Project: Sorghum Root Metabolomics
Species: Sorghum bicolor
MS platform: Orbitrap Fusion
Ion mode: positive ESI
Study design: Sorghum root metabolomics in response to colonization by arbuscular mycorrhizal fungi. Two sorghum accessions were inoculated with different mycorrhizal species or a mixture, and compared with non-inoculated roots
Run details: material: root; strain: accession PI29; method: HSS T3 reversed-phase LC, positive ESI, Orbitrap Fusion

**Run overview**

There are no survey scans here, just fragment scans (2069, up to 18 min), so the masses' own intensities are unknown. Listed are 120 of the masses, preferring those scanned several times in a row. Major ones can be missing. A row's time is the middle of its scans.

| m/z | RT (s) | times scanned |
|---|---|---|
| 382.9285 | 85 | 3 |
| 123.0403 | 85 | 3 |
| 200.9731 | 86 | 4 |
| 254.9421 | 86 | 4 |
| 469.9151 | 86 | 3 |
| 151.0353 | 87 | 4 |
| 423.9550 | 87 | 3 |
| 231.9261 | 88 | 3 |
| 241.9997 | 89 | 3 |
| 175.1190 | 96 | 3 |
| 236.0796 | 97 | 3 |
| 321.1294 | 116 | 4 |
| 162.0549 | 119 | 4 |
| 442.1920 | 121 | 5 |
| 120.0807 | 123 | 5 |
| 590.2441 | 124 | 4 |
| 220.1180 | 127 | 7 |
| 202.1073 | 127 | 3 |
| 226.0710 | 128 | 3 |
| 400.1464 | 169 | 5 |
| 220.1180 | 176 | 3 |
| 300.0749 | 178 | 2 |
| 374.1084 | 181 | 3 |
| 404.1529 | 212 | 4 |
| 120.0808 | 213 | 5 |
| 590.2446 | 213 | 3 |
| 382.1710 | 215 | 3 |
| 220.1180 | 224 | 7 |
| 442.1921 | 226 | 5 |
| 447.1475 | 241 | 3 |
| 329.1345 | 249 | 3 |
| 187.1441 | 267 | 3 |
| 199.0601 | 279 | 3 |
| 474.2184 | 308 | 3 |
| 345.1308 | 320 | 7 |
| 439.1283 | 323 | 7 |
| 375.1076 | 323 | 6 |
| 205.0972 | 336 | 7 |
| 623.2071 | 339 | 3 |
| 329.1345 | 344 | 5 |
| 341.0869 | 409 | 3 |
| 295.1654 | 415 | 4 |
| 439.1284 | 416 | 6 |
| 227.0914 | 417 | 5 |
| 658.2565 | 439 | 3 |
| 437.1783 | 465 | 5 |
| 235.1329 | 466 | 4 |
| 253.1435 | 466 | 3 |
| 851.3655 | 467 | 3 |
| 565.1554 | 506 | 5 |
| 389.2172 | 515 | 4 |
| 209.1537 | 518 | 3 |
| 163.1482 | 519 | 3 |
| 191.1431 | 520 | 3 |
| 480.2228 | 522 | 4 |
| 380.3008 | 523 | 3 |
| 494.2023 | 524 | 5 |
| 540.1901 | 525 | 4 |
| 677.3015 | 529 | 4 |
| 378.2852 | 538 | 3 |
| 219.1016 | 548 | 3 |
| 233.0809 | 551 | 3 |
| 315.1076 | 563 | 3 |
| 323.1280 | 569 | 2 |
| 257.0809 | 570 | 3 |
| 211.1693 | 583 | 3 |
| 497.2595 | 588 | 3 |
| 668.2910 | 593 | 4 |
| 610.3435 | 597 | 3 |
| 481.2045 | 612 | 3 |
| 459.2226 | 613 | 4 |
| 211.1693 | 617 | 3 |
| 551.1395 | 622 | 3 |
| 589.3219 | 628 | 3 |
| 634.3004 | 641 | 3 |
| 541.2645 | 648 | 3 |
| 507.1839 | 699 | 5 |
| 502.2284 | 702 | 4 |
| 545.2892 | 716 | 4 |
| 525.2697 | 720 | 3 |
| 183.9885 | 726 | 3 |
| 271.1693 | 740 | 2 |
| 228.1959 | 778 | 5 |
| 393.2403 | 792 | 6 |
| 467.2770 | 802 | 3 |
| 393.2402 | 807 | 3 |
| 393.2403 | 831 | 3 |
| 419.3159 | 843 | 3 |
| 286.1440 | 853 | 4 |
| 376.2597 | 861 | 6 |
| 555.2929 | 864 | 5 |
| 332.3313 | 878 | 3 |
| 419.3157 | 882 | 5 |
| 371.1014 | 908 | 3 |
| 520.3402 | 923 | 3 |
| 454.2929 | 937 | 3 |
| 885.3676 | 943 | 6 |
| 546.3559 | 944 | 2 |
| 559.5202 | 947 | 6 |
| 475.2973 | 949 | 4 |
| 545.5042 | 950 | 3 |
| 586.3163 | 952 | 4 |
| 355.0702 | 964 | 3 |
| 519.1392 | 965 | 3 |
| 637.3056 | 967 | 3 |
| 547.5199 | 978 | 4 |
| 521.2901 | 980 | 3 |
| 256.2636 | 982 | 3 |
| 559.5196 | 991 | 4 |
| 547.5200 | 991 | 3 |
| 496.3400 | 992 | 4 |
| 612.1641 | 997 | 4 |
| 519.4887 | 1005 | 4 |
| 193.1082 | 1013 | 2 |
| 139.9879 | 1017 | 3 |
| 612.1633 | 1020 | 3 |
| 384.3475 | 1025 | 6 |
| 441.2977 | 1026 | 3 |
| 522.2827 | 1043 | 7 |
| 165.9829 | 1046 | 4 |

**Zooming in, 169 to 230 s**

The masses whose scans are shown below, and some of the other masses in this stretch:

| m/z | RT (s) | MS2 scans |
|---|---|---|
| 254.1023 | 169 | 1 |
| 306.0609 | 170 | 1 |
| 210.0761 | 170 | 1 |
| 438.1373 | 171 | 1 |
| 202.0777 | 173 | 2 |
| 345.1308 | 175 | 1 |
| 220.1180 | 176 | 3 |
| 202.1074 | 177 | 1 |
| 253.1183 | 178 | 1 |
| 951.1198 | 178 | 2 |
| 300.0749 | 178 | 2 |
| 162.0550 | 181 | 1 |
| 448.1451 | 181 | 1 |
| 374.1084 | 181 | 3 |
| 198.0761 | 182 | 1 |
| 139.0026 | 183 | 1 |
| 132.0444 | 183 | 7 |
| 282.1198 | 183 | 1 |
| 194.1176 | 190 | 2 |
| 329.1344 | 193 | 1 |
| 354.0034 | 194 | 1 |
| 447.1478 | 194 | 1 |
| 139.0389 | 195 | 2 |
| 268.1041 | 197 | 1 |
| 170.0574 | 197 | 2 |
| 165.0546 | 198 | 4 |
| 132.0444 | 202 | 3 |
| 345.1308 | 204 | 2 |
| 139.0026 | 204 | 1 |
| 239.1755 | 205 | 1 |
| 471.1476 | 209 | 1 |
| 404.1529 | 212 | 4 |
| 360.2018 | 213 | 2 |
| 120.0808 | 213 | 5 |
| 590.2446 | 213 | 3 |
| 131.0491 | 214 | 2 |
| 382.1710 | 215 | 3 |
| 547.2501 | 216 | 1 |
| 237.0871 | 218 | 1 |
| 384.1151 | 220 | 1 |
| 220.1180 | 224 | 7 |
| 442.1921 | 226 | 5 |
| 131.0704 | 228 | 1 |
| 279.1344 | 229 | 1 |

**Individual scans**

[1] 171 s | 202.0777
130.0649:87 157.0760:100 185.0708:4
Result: Unassigned.

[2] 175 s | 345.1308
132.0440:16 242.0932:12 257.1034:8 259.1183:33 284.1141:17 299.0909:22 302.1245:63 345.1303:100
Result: Likely calcium adduct ion: CaC11H26N2O6Na+.

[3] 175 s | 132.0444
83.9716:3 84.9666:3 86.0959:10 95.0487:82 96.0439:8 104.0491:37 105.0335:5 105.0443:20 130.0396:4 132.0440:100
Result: Likely formula C8H5NO ([M+H]+, ion C8H6NO+).

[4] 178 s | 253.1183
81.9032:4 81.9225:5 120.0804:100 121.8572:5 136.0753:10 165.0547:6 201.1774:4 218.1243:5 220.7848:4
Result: Likely formula C12H16N2O4 ([M+H]+, ion C12H17N2O4+).
Fragment ions:
  120.0804 = C8H10N+
  136.0753 = C8H10NO+
  165.0547 = C9H9O3+ (C3H8N2O lost)

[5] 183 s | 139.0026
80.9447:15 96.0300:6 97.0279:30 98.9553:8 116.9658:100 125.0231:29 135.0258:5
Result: Likely inorganic or metal-containing ion.

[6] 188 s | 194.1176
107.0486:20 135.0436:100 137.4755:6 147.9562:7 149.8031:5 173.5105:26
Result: Ion formula C11H16NO2+; adduct and structure open.
Fragment ions:
  107.0486 = C7H7O+ (C4H9NO lost)
  135.0436 = C8H7O2+ (C3H9N lost)

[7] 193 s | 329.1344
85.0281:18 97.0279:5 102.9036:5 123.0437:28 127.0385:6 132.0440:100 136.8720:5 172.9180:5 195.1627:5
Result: Tentatively Dhurrin, N#CC(OC1OC(CO)C(O)C(O)C1O)c1ccc(O)cc1 or a related isomer (C14H17NO7, [M+NH4]+).
Fragment ions:
  85.0281 = C4H5O2+
  97.0279 = C5H5O2+
  123.0437 = C7H7O2+
  127.0385 = C6H7O3+
  132.0440 = C8H6NO+

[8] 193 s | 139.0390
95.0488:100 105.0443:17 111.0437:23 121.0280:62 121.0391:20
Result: Ion formula C7H7O3+; adduct and structure open. Class: Benzene and substituted derivatives.
Fragment ions:
  95.0488 = C6H7O+ (CO2 lost)
  111.0437 = C6H7O2+ (CO lost)
  121.0280 = C7H5O2+ (H2O lost)

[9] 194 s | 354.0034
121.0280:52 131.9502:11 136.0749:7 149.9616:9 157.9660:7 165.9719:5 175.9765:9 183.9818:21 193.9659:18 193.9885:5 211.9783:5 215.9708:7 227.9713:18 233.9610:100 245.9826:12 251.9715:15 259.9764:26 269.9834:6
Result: Likely inorganic or metal-containing ion.

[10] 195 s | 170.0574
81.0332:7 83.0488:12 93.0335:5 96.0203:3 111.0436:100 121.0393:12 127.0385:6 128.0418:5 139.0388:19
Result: Small ions: 139.0388 C7H7O3+, 127.0385 C6H7O3+, 111.0436 C6H7O2+, 81.0332 C5H5O+. Candidate ion formulas, none certain: C4H13NO4P+ 0.26.

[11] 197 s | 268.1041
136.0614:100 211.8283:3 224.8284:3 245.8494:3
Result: Ion formula C10H14N5O4+; adduct and structure open.
Possible structures for C10H13N5O4 [M+H]+ (probability):
  2-(hydroxymethyl)-5-(2-imino-1H-purin-9-yl)oxolane-3,4-diol, N=c1nc2c(c[nH]1)ncn2C1OC(CO)C(O)C1O 0.12
  Adenosine, Nc1ncnc2c1ncn2C1OC(CO)C(O)C1O 0.07
  2-(6-aminopurin-9-yl)oxane-3,4,5-triol, Nc1ncnc2c1ncn2C1OCC(O)C(O)C1O 0.05
  none of these 0.76
Fragment ions:
  136.0614 = C5H6N5+

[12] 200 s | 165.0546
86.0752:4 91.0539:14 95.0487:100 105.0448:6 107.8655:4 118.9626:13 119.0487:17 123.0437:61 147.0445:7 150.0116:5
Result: Ion formula C9H9O3+; adduct and structure open.
Fragment ions:
  91.0539 = C7H7+ (C2H2O3 lost)
  95.0487 = C6H7O+ (C3H2O2 lost)
  119.0487 = C8H7O+ (CH2O2 lost)
  123.0437 = C7H7O2+ (C2H2O lost)
  147.0445 = C9H7O2+ (H2O lost)

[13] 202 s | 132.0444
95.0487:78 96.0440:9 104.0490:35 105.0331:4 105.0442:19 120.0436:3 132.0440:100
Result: Likely formula C8H5NO ([M+H]+, ion C8H6NO+).

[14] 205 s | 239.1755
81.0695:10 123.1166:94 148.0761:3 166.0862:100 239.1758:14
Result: Tentatively 1-(2,2,6,6-tetramethylpiperidin-4-yl)pyrrolidine-2,5-dione, CC1(C)CC(N2C(=O)CCC2=O)CC(C)(C)N1 (C13H22N2O2, [M+H]+).
Possible structures for C13H22N2O2 [M+H]+ (probability):
  1-(2,2,6,6-tetramethylpiperidin-4-yl)pyrrolidine-2,5-dione, CC1(C)CC(N2C(=O)CCC2=O)CC(C)(C)N1 0.53
  none of these 0.47
Fragment ions:
  81.0695 = C6H9+
  123.1166 = C9H15+
  166.0862 = C9H12NO2+ (C4H11N lost)
  239.1758 = precursor

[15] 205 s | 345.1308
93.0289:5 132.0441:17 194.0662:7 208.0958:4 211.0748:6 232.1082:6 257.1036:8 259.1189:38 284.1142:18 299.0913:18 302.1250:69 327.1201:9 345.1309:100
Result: Likely calcium adduct ion: CaC11H26N2O6Na+.

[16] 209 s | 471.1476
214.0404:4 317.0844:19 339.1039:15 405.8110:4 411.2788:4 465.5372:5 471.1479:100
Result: Tentative composition C19H28NaO12+.
Fragment ions:
  317.0844 = C11H18NaO9+
  339.1039 = C14H20NaO8+
  471.1479 = precursor

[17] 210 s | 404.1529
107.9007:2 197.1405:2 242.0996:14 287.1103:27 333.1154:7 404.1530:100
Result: Likely formula C15H27NO10 ([M+Na]+, ion C15H27NNaO10+).
Possible structures for C15H27NO10 [M+Na]+ (probability):
  CC(C)(COC1OC(CO)C(O)C(O)C1O)C(O)C(=O)NCCC(=O)O 0.19
  none of these 0.81
Fragment ions:
  242.0996 = C9H17NNaO5+
  287.1103 = C11H20NaO7+
  333.1154 = C12H22NaO9+ (C3H5NO lost)
  404.1530 = precursor

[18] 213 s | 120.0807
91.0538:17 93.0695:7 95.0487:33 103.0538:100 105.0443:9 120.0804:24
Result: Ion formula C8H10N+; adduct and structure open.
Fragment ions:
  91.0538 = C7H7+ (CH3N lost)
  93.0695 = C7H9+ (HCN lost)
  103.0538 = C8H7+ (NH3 lost)
  120.0804 = precursor

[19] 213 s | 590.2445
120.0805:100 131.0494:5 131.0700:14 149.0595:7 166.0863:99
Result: Ion formula C26H40NO14+; adduct and structure open. Class: Carboxylic acids and derivatives.
Fragment ions:
  120.0805 = C8H10N+
  131.0494 = C9H7O+
  131.0700 = C6H11O3+
  149.0595 = C9H9O2+
  166.0863 = C9H12NO2+

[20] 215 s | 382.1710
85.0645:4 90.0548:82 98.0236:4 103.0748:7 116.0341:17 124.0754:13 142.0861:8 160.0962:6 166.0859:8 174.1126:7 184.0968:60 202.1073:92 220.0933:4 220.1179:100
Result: Elutes with scan 17, and together they fit one molecule, C15H27NO10, as [M+Na]+ there and [M+H]+ here. Tentatively CC(C)(COC1OC(CO)C(O)C(O)C1O)C(O)C(=O)NCCC(=O)O or a related isomer (C15H27NO10, [M+H]+). Class: Fatty Acyls.
Possible structures for C15H27NO10 [M+H]+ (probability):
  CC(C)(COC1OC(CO)C(O)C(O)C1O)C(O)C(=O)NCCC(=O)O 0.20
  none of these 0.80
Fragment ions:
  90.0548 = C3H8NO2+
  103.0748 = C5H11O2+
  116.0341 = C4H6NO3+
  124.0754 = C7H10NO+
  142.0861 = C7H12NO2+
  160.0962 = C7H14NO3+
  166.0859 = C9H12NO2+
  174.1126 = C8H16NO3+
  184.0968 = C9H14NO3+
  202.1073 = C9H16NO4+
  220.1179 = C9H18NO5+

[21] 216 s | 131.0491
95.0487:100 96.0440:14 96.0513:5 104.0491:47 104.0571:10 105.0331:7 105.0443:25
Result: Ion formula C9H7O+; adduct and structure open. This scan alone may not settle the call.

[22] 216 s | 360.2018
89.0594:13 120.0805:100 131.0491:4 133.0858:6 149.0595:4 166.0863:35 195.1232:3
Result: Small ions: 133.0858 C6H13O3+, 120.0805 C8H10N+, 89.0594 C4H9O2+.

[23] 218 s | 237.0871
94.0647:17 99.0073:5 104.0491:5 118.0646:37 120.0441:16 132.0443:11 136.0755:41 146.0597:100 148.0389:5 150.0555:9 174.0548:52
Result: C11H12N2O4, [M+H]+: Formylkynurenine or an isomer (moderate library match). NC(CC(=O)c1ccccc1NC=O)C(=O)O. (Organic oxygen compounds / Organooxygen compounds).
Fragment ions:
  94.0647 = C6H8N+
  99.0073 = C4H3O3+
  104.0491 = C7H6N+
  118.0646 = C8H8N+
  120.0441 = C7H6NO+
  132.0443 = C8H6NO+
  136.0755 = C8H10NO+
  146.0597 = C9H8NO+ (C2H5NO3 lost)
  148.0389 = C8H6NO2+ (C3H7NO2 lost)
  150.0555 = C8H8NO2+ (C3H5NO2 lost)
  174.0548 = C10H8NO2+ (CH5NO2 lost)

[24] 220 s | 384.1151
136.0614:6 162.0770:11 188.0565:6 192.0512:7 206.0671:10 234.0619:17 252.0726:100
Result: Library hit: S-N6-succinyladenosine; C14H17N5O8; [M+H]+; O=C(O)CC(Nc1ncnc2c1ncn2C1OC(CO)C(O)C1O)C(=O)O. No standard was run, so an isomer is possible. Belongs to Nucleosides, nucleotides, and analogues > Purine nucleosides.
Fragment ions:
  136.0614 = C5H6N5+ protonated adenine
  162.0770 = C7H8N5+
  188.0565 = C8H6N5O+
  192.0512 = C7H6N5O2+
  206.0671 = C8H8N5O2+
  234.0619 = C9H8N5O3+
  252.0726 = C9H10N5O4+

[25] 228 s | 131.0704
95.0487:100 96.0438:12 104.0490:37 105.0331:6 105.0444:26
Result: Likely formula C6H10O3 ([M+H]+, ion C6H11O3+).
Fragment ions:
  95.0487 = C6H7O+ (2 H2O lost)

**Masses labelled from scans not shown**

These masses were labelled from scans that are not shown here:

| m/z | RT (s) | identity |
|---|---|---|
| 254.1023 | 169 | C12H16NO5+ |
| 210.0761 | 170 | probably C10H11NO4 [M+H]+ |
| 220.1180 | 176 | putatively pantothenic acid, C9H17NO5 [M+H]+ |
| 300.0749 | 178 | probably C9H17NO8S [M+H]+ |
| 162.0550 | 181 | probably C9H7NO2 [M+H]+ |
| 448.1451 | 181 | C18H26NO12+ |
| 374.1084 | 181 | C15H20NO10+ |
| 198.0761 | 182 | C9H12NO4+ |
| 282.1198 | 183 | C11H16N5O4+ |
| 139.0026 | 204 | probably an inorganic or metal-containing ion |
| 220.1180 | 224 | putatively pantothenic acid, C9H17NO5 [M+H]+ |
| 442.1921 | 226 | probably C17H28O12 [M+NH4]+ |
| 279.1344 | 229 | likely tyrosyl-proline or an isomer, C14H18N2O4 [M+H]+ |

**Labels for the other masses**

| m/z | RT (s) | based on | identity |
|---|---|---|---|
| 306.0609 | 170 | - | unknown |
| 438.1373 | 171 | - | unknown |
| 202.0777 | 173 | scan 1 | unknown |
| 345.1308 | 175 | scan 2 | probably a calcium adduct ion |
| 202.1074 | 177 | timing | probably [M+H-H2O]+ of the molecule that gives 220.1180 (putatively pantothenic acid) |
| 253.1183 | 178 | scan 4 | probably C12H16N2O4 [M+H]+ |
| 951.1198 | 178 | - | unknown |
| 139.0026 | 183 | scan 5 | probably an inorganic or metal-containing ion |
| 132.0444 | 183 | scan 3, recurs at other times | probably C8H5NO [M+H]+ (perhaps background, or a peak's tail) |
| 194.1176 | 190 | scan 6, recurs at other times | C11H16NO2+ (perhaps background, or a peak's tail) |
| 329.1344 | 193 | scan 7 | tentatively Dhurrin or an isomer, C14H17NO7 [M+NH4]+ |
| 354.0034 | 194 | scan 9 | probably an inorganic or metal-containing ion |
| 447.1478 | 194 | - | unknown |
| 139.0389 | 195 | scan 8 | C7H7O3+ |
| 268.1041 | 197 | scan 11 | C10H14N5O4+ |
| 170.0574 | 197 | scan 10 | unknown |
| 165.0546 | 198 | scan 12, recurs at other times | C9H9O3+ (perhaps background, or a peak's tail) |
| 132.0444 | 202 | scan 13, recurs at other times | probably C8H5NO [M+H]+ (perhaps background, or a peak's tail) |
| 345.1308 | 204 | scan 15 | probably a calcium adduct ion |
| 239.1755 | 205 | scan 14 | tentatively 1-(2,2,6,6-tetramethylpiperidin-4-yl)pyrrolidine-2,5-dione, C13H22N2O2 [M+H]+, usually a lab contaminant |
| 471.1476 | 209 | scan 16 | tentatively C19H28NaO12+ |
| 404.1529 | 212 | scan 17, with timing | probably [M+Na]+ of the molecule that gives 382.1710 (C15H27NO10) |
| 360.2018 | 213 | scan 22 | unknown |
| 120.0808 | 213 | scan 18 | C8H10N+ |
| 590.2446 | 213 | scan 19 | C26H40NO14+ |
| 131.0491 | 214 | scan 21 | probably C9H7O+ |
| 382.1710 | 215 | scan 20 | tentatively CC(C)(COC1OC(CO)C(O)C(O)C1O)C(O)C(=O)NCCC(=O)O or an isomer, C15H27NO10 [M+H]+ |
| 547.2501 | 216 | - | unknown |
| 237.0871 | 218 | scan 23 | tentatively Formylkynurenine or an isomer, C11H12N2O4 [M+H]+ |
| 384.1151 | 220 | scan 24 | putatively S-N6-succinyladenosine, C14H17N5O8 [M+H]+ |
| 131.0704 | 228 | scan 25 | probably C6H10O3 [M+H]+ |

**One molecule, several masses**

- At 176 s, 2 masses probably come from one molecule, putatively pantothenic acid (C9H17NO5): 220.1180 [M+H]+ and 202.1074 [M+H-H2O]+.
- At 215 s, 2 masses probably come from one molecule, tentatively CC(C)(COC1OC(CO)C(O)C(O)C1O)C(O)C(=O)NCCC(=O)O or an isomer (C15H27NO10): 382.1710 [M+H]+ and 404.1529 [M+Na]+.